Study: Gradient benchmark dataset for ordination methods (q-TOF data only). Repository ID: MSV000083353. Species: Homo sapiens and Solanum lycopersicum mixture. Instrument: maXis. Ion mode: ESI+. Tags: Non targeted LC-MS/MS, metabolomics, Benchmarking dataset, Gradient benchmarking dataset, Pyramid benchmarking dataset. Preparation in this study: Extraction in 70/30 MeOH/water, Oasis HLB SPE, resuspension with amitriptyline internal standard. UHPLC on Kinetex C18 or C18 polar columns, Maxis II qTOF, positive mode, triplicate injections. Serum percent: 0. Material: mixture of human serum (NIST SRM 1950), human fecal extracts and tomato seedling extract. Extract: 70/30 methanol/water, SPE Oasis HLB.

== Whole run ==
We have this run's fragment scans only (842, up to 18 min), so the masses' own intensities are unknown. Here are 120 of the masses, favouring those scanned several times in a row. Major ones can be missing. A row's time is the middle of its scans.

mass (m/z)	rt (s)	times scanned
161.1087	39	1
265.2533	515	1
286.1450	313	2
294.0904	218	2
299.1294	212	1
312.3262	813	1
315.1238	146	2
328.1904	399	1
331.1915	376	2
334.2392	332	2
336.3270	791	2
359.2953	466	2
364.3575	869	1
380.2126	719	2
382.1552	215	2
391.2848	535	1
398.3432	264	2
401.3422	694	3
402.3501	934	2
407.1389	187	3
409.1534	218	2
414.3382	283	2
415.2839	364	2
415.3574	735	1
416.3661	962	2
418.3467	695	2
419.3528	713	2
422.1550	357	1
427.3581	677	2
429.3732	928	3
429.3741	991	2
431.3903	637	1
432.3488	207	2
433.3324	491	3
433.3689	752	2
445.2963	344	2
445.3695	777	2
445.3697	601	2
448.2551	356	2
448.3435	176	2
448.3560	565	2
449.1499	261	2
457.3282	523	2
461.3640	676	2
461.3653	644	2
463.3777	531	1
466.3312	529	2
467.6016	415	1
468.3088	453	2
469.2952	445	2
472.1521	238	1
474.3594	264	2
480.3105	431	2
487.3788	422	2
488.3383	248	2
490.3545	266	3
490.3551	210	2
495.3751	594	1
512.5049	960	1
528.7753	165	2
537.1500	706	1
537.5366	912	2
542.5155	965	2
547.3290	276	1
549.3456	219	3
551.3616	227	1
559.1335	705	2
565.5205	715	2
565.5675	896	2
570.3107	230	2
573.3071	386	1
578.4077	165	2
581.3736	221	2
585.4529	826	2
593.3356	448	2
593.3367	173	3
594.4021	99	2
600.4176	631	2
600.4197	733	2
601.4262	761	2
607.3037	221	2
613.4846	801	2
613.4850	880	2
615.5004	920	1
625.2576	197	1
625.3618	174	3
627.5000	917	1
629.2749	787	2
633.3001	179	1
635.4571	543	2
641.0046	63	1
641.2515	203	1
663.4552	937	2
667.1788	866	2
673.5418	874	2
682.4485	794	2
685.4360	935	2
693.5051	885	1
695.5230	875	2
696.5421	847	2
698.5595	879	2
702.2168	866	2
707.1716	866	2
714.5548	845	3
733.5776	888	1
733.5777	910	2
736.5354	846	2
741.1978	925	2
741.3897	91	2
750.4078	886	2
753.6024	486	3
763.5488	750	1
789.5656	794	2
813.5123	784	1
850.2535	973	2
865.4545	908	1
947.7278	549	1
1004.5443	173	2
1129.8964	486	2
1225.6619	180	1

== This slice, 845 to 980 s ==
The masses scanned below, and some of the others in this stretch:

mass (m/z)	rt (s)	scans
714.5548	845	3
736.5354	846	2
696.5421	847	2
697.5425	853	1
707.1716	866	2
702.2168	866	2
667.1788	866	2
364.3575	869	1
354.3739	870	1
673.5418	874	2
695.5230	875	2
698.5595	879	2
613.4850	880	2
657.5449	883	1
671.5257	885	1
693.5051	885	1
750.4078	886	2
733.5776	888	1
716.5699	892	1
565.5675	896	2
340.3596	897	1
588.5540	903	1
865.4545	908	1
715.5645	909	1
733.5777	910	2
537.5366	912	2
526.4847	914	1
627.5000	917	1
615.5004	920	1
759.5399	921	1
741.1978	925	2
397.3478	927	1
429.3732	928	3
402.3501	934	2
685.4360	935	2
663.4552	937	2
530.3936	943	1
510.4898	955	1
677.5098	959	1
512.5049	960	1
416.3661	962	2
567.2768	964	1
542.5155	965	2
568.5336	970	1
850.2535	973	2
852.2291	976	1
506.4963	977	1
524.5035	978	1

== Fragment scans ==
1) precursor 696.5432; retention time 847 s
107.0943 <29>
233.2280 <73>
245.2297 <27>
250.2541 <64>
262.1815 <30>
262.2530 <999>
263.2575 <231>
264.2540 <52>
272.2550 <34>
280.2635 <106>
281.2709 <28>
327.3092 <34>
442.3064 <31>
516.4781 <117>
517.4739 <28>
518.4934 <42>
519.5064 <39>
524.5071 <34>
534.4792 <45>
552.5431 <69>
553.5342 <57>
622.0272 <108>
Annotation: Composition C40H74NO8+; not identified further. Confidence 1.00. Class: Sphingolipids.
Peak formulas, by exact mass:
- 250.2541 = C17H32N+
- 262.2530 = C18H32N+
- 280.2635 = C18H34NO+
- 516.4781 = C34H62NO2+
- 518.4934 = C34H64NO2+
- 553.5342 = C39H69O+

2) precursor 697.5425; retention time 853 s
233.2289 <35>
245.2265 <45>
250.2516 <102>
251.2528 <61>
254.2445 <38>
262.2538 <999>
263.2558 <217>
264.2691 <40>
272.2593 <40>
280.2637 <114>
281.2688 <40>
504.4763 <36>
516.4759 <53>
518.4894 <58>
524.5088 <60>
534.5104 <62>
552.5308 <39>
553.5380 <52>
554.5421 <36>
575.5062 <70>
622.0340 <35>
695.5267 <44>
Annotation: Likely formula C40H73NO8 ([M+H]+, ion C40H74NO8+). The selected precursor is its M+1 isotope peak. Confidence 0.73.

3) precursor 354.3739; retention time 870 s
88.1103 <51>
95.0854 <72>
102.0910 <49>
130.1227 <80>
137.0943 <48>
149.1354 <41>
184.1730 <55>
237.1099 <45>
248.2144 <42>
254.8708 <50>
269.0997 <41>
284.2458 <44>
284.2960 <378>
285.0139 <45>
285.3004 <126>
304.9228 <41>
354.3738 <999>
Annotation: Likely formula C23H47NO ([M+H]+, ion C23H48NO+).

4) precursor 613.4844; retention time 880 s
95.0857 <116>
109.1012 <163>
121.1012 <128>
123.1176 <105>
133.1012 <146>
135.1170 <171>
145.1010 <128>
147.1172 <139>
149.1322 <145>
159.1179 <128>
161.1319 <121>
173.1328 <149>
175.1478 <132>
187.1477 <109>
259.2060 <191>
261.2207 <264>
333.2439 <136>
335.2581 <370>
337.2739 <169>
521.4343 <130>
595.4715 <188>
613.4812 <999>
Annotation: Composition C39H65O5+; not identified further. Confidence 1.00. Class: Glycerolipids.
Peak formulas, by exact mass:
- 95.0857 = C7H11+
- 109.1012 = C8H13+
- 121.1012 = C9H13+
- 123.1176 = C9H15+
- 133.1012 = C10H13+
- 135.1170 = C10H15+
- 145.1010 = C11H13+
- 147.1172 = C11H15+
- 149.1322 = C11H17+
- 161.1319 = C12H17+
- 173.1328 = C13H17+
- 175.1478 = C13H19+
- 187.1477 = C14H19+
- 259.2060 = C18H27O+
- 261.2207 = C18H29O+
- 333.2439 = C21H33O3+
- 335.2581 = C21H35O3+
- 337.2739 = C21H37O3+
- 521.4343 = C36H57O2+ (C3H8O3 lost)
- 595.4715 = C39H63O4+ (H2O lost)
- 613.4812 = C39H65O5+ (precursor)

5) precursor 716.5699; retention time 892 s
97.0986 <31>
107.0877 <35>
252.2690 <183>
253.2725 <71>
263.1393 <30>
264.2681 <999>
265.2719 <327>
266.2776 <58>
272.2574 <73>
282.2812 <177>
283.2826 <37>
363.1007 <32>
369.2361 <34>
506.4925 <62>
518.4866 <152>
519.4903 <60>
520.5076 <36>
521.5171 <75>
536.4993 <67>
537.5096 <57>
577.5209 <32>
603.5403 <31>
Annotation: [M+H]+ of HexCer 34:1;O3, C40H77NO9. Confidence 0.93.
Peak formulas, by exact mass:
- 252.2690 = C17H34N+
- 264.2681 = C18H34N+
- 272.2574 = C16H34NO2+
- 506.4925 = C33H64NO2+
- 518.4866 = C38H62+•

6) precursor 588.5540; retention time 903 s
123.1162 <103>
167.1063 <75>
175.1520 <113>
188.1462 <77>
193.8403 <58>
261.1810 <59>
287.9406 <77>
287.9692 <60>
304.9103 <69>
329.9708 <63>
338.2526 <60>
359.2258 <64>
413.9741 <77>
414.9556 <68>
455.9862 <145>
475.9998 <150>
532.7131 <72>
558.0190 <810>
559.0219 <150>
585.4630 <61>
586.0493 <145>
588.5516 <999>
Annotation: Low-mass fragments fit 123.1162 C9H15+. No formula scored well. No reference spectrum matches.

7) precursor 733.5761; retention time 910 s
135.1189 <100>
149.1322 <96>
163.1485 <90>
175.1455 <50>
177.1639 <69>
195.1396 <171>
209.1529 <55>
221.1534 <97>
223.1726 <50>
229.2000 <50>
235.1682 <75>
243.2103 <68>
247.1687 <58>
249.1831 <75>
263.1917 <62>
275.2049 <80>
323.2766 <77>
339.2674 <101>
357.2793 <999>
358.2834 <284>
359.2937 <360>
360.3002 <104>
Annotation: Best ion formula, uncertain: C48H77O5+. Confidence 0.69.
Peak formulas, by exact mass:
- 149.1322 = C11H17+
- 163.1485 = C12H19+
- 177.1639 = C13H21+
- 209.1529 = C13H21O2+
- 221.1534 = C14H21O2+
- 235.1682 = C15H23O2+
- 243.2103 = C18H27+
- 247.1687 = C16H23O2+
- 339.2674 = C24H35O+
- 357.2793 = C24H37O2+
- 359.2937 = C24H39O2+
Structure candidates, most likely first:
- CCC=CCC=CCC=CCC=CCC=CCCCCCCCC(=O)OC1CCC2(C)C(CCC3C2CC(O)C2(C)C(C(C)CCC(=O)O)CCC32)C1 as [M+H]+: 0.09
- CC(CCC(=O)O)C1CCC2C3CCC4CC(OC(=O)CCC(C)C5CCC6C7CCC8CC(O)CCC8(C)C7CC(O)C56C)CCC4(C)C3CCC12C as [M+H-H2O]+: 0.08
- CC(CCC(=O)OC1CCC2(C)C(C1)CC(O)C1C2CCC2(C)C(C(C)CCC(=O)O)CCC12)C1CCC2C3C(O)CC4CCCCC4(C)C3CCC12C as [M+H-H2O]+: 0.05
- CC(CCC(=O)OC1CCC2(C)C(CCC3C2CC(O)C2(C)C(C(C)CCC(=O)O)CCC32)C1)C1CCC2C3CCC4CC(O)CCC4(C)C3CCC12C as [M+H-H2O]+: 0.05
- CC(CCC(=O)OC1CCC2(C)C(C1)CC(O)C1C2CCC2(C)C(C(C)CCC(=O)O)CCC12)C1CCC2C3CCC4CC(O)CCC4(C)C3CCC12C as [M+H-H2O]+ (in silico): 0.04
- not listed: 0.69

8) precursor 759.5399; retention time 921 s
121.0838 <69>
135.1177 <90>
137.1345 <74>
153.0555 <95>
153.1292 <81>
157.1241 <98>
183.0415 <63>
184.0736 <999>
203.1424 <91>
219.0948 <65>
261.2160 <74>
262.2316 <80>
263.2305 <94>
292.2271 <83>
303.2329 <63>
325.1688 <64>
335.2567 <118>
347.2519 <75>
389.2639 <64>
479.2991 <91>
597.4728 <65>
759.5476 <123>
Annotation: Low-mass fragments fit 153.0555 C8H9O3+, 135.1177 C10H15+. No formula scored well. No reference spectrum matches.

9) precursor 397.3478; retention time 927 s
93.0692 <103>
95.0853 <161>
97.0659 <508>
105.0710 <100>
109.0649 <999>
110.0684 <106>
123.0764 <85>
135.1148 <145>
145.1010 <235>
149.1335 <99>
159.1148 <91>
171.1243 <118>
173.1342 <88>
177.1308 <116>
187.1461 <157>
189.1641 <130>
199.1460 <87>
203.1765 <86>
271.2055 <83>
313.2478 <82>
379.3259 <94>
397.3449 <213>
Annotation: Composition C28H45O+; not identified further. Confidence 0.92. Class: Steroids and steroid derivatives.
Peak formulas, by exact mass:
- 93.0692 = C7H9+
- 95.0853 = C7H11+
- 109.0649 = C7H9O+
- 145.1010 = C11H13+
- 189.1641 = C14H21+
- 271.2055 = C19H27O+
- 397.3449 = C28H45O+ (precursor)
Structure candidates for C28H44O [M+H]+, most likely first:
- C=CC(C)CCCC(C)C1CCC2C3CCC4=CC(=O)CCC4(C)C3CCC12C: 0.09
- CC(C)C(C)C=CC(C)C1CCC2C3CCC4=CC(=O)CCC4(C)C3CCC12C: 0.08
- CC(C)=C(C)CCC(C)C1CCC2C3CCC4=CC(=O)CCC4(C)C3CCC12C: 0.06
- C=C(C)C(C)CCC(C)C1CCC2C3CCC4=CC(=O)CCC4(C)C3CCC12C: 0.05
- Ergosta-4,24(28)-dien-3-one, C=C(CCC(C)C1CCC2C3CCC4=CC(=O)CCC4(C)C3CCC12C)C(C)C: 0.05
- not listed: 0.67

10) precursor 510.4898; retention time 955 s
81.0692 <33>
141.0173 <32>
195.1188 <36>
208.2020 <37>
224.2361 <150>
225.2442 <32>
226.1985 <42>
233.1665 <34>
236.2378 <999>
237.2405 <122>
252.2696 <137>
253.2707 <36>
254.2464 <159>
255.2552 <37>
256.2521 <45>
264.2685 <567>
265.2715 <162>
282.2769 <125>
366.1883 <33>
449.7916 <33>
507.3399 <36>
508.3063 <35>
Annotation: Lipid: Cer 32:1;O2 (C32H63NO3, [M+H]+). Only the total of carbons and double bonds is known.
Peak formulas, by exact mass:
- 224.2361 = C15H30N+
- 236.2378 = C16H30N+
- 252.2696 = C17H34N+
- 254.2464 = C16H32NO+
- 264.2685 = C18H34N+

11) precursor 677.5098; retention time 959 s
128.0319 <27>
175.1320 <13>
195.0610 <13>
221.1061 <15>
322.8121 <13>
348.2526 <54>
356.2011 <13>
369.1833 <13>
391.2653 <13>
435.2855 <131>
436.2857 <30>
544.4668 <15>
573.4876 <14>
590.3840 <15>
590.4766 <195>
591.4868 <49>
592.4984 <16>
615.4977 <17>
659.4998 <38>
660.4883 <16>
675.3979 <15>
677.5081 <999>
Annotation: Likely formula C37H70N2O7 ([M+Na]+, ion C37H70N2NaO7+). Confidence 0.94. Class: Carboxylic acids and derivatives.
Peak formulas, by exact mass:
- 128.0319 = C3H7NNaO3+
- 175.1320 = C9H19O3+
- 195.0610 = C5H11N2O6+
- 435.2855 = C22H40N2NaO5+
- 573.4876 = C35H66NaO4+
- 659.4998 = C37H68N2NaO6+ (H2O lost)
- 677.5081 = C37H70N2NaO7+ (precursor)
Structure candidates for C37H70N2O7 [M+Na]+, most likely first:
- CC(C)CCCCCCCCCCCC(=O)OC(CCCCCCCCCCCC(C)C)CC(=O)NCC(=O)NC(CO)C(=O)O: 0.48
- NAGlySer 15:0/17:0, CCCCCCCCCCCCCCC(=O)OC(CCCCCCCC)CCCCCCCC(=O)NCC(=O)NC(CO)C(=O)O: 0.07
- CCCC(C)CCCCCCCCCC(CC(=O)NCC(=O)NC(CO)C(=O)O)OC(=O)CCCCCCCCCCCC(C)C: 0.05
- not listed: 0.40

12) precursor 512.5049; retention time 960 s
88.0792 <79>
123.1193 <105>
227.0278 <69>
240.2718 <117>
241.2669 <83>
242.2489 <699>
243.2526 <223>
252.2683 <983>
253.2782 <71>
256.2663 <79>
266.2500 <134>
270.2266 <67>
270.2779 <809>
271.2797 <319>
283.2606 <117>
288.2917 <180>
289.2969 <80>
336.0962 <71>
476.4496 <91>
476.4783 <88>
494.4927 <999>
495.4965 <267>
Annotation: Losses from the precursor: H2O to 494.4927. Formula candidates: C32H66NO3+, score 0.91. Top candidate: [M+H]+ of C32H65NO3. If C32H66NO3+: fragment formulas: 494.4927 C32H64NO2+, 270.2779 C17H36NO+, 252.2683 C17H34N+, 242.2489 C15H32NO+. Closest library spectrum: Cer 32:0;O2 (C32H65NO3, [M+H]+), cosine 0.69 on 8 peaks; too weak to name it.

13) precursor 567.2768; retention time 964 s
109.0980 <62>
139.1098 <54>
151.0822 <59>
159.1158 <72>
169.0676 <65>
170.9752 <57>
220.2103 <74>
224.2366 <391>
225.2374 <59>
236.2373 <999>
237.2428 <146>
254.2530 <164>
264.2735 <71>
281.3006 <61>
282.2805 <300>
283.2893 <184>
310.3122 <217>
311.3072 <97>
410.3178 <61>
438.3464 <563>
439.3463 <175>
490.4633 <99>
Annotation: Best ion formula, uncertain: C27H44NaO11+. This spectrum alone may not be enough to confirm it. Much of the strong signal is not assigned to this ion.

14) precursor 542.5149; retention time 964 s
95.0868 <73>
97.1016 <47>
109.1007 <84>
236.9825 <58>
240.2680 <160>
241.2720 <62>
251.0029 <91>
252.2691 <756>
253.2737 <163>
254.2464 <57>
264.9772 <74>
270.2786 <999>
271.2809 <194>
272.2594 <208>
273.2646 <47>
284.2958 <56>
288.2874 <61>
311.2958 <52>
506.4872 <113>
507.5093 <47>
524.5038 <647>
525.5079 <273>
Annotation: Likely formula C33H67NO4 ([M+H]+, ion C33H68NO4+). Confidence 0.95. Class: Sphingolipids.
Peak formulas, by exact mass:
- 97.1016 = C7H13+
- 109.1007 = C8H13+
- 240.2680 = C16H34N+
- 252.2691 = C17H34N+
- 270.2786 = C17H36NO+
- 272.2594 = C16H34NO2+
- 284.2958 = C18H38NO+
- 311.2958 = C20H39O2+
- 524.5038 = C33H66NO3+ (H2O lost)

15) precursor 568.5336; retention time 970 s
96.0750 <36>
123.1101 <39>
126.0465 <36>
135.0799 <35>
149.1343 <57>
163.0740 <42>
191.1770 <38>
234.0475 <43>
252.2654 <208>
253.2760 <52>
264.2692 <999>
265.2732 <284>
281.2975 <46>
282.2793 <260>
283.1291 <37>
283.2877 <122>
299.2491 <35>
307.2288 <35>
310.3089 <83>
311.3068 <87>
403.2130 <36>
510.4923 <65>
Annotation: Likely formula C35H69NO4 ([M+H]+, ion C35H70NO4+). Confidence 0.95. Class: Sphingolipids.
Peak formulas, by exact mass:
- 264.2692 = C18H34N+
- 282.2793 = C18H36NO+
- 310.3089 = C20H40NO+
Structure candidates for C35H69NO4 [M+H]+, most likely first:
- CCCCCCCCCCCCCC=CC(O)C(CO)NC(=O)CCCCCCCCCCCCCCCOC: 0.18
- not listed: 0.82

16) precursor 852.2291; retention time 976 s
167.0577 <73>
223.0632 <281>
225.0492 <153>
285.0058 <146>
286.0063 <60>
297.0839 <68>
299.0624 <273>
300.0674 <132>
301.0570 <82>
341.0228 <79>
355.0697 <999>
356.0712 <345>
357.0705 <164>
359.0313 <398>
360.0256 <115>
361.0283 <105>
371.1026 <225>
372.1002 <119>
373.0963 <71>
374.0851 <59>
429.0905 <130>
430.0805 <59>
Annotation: Reads as siloxane background ion. Confidence 0.95.

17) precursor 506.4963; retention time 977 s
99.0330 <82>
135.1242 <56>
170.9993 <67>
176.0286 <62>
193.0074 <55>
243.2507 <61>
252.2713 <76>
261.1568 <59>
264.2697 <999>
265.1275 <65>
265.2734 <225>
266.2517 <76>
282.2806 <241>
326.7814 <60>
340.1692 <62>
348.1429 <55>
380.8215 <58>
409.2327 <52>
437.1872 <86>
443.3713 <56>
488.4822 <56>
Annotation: ceramide; Cer 18:1;O2/15:0; C33H65NO3; [M+H-H2O]+. Double-bond positions are not determined.
Peak formulas, by exact mass:
- 264.2697 = C18H34N+
- 282.2806 = C18H36NO+
- 488.4822 = C33H62NO+ (H2O lost)

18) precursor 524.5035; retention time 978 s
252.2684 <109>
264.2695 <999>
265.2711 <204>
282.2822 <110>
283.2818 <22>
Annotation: Likely formula C33H65NO3 ([M+H]+, ion C33H66NO3+). Confidence 0.99. Class: Sphingolipids.
Peak formulas, by exact mass:
- 252.2684 = C17H34N+
- 264.2695 = C18H34N+

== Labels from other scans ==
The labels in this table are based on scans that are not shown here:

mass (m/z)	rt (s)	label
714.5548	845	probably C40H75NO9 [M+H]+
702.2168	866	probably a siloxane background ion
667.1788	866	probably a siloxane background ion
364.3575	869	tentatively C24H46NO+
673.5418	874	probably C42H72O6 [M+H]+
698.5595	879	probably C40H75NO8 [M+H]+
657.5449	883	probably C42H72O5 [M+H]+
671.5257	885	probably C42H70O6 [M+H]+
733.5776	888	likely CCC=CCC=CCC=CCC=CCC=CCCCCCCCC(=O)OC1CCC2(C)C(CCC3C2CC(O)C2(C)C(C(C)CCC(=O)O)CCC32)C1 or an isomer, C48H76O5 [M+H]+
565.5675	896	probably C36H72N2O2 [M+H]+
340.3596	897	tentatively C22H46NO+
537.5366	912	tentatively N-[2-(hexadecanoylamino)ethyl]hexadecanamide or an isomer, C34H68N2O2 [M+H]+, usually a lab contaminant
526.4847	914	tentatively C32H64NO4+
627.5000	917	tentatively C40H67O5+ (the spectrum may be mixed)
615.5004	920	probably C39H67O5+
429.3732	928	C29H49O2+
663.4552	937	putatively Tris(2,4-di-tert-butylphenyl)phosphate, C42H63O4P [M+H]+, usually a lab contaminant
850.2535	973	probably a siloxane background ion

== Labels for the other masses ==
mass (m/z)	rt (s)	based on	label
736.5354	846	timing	probably [M+Na]+ of the molecule that gives 714.5548 (C40H75NO9)
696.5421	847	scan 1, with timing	probably [M+H-H2O]+ of the molecule that gives 714.5548 (C40H75NO9)
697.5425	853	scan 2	perhaps an isotope peak of C40H74NO8+
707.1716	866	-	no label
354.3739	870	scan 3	probably C23H47NO [M+H]+
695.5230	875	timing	probably [M+Na]+ of the molecule that gives 673.5418 (C42H72O6)
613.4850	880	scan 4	C39H65O5+
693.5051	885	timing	probably [M+Na]+ of the molecule that gives 671.5257 (C42H70O6)
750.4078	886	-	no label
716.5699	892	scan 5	HexCer 34:1;O3, C40H77NO9 [M+H]+
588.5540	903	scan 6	no label
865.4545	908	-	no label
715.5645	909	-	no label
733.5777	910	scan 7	tentatively C48H77O5+
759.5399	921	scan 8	no label
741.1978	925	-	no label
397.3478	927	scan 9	C28H45O+
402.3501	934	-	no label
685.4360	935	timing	probably [M+Na]+ of the molecule that gives 663.4552 (putatively Tris(2,4-di-tert-butylphenyl)phosphate), usually a lab contaminant
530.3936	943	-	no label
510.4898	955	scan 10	Cer 32:1;O2, C32H63NO3 [M+H]+
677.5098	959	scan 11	probably C37H70N2O7 [M+Na]+
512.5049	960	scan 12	no label
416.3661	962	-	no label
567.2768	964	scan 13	tentatively C27H44NaO11+ (the spectrum may be mixed)
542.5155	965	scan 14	probably C33H67NO4 [M+H]+
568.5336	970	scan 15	probably C35H69NO4 [M+H]+
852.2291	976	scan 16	probably a siloxane background ion
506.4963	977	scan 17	Cer 18:1;O2/15:0, C33H65NO3 [M+H-H2O]+
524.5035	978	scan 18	probably C33H65NO3 [M+H]+

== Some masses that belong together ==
- At 845 s, 3 masses probably come from one molecule, C40H75NO9: 714.5548 [M+H]+, 736.5354 [M+Na]+ and 696.5421 [M+H-H2O]+.
- At 874 s, 2 masses probably come from one molecule, C42H72O6: 673.5418 [M+H]+ and 695.5230 [M+Na]+.
- At 885 s, 2 masses probably come from one molecule, C42H70O6: 671.5257 [M+H]+ and 693.5051 [M+Na]+.
- At 937 s, 2 masses probably come from one molecule, putatively Tris(2,4-di-tert-butylphenyl)phosphate (C42H63O4P), usually a lab contaminant: 663.4552 [M+H]+ and 685.4360 [M+Na]+.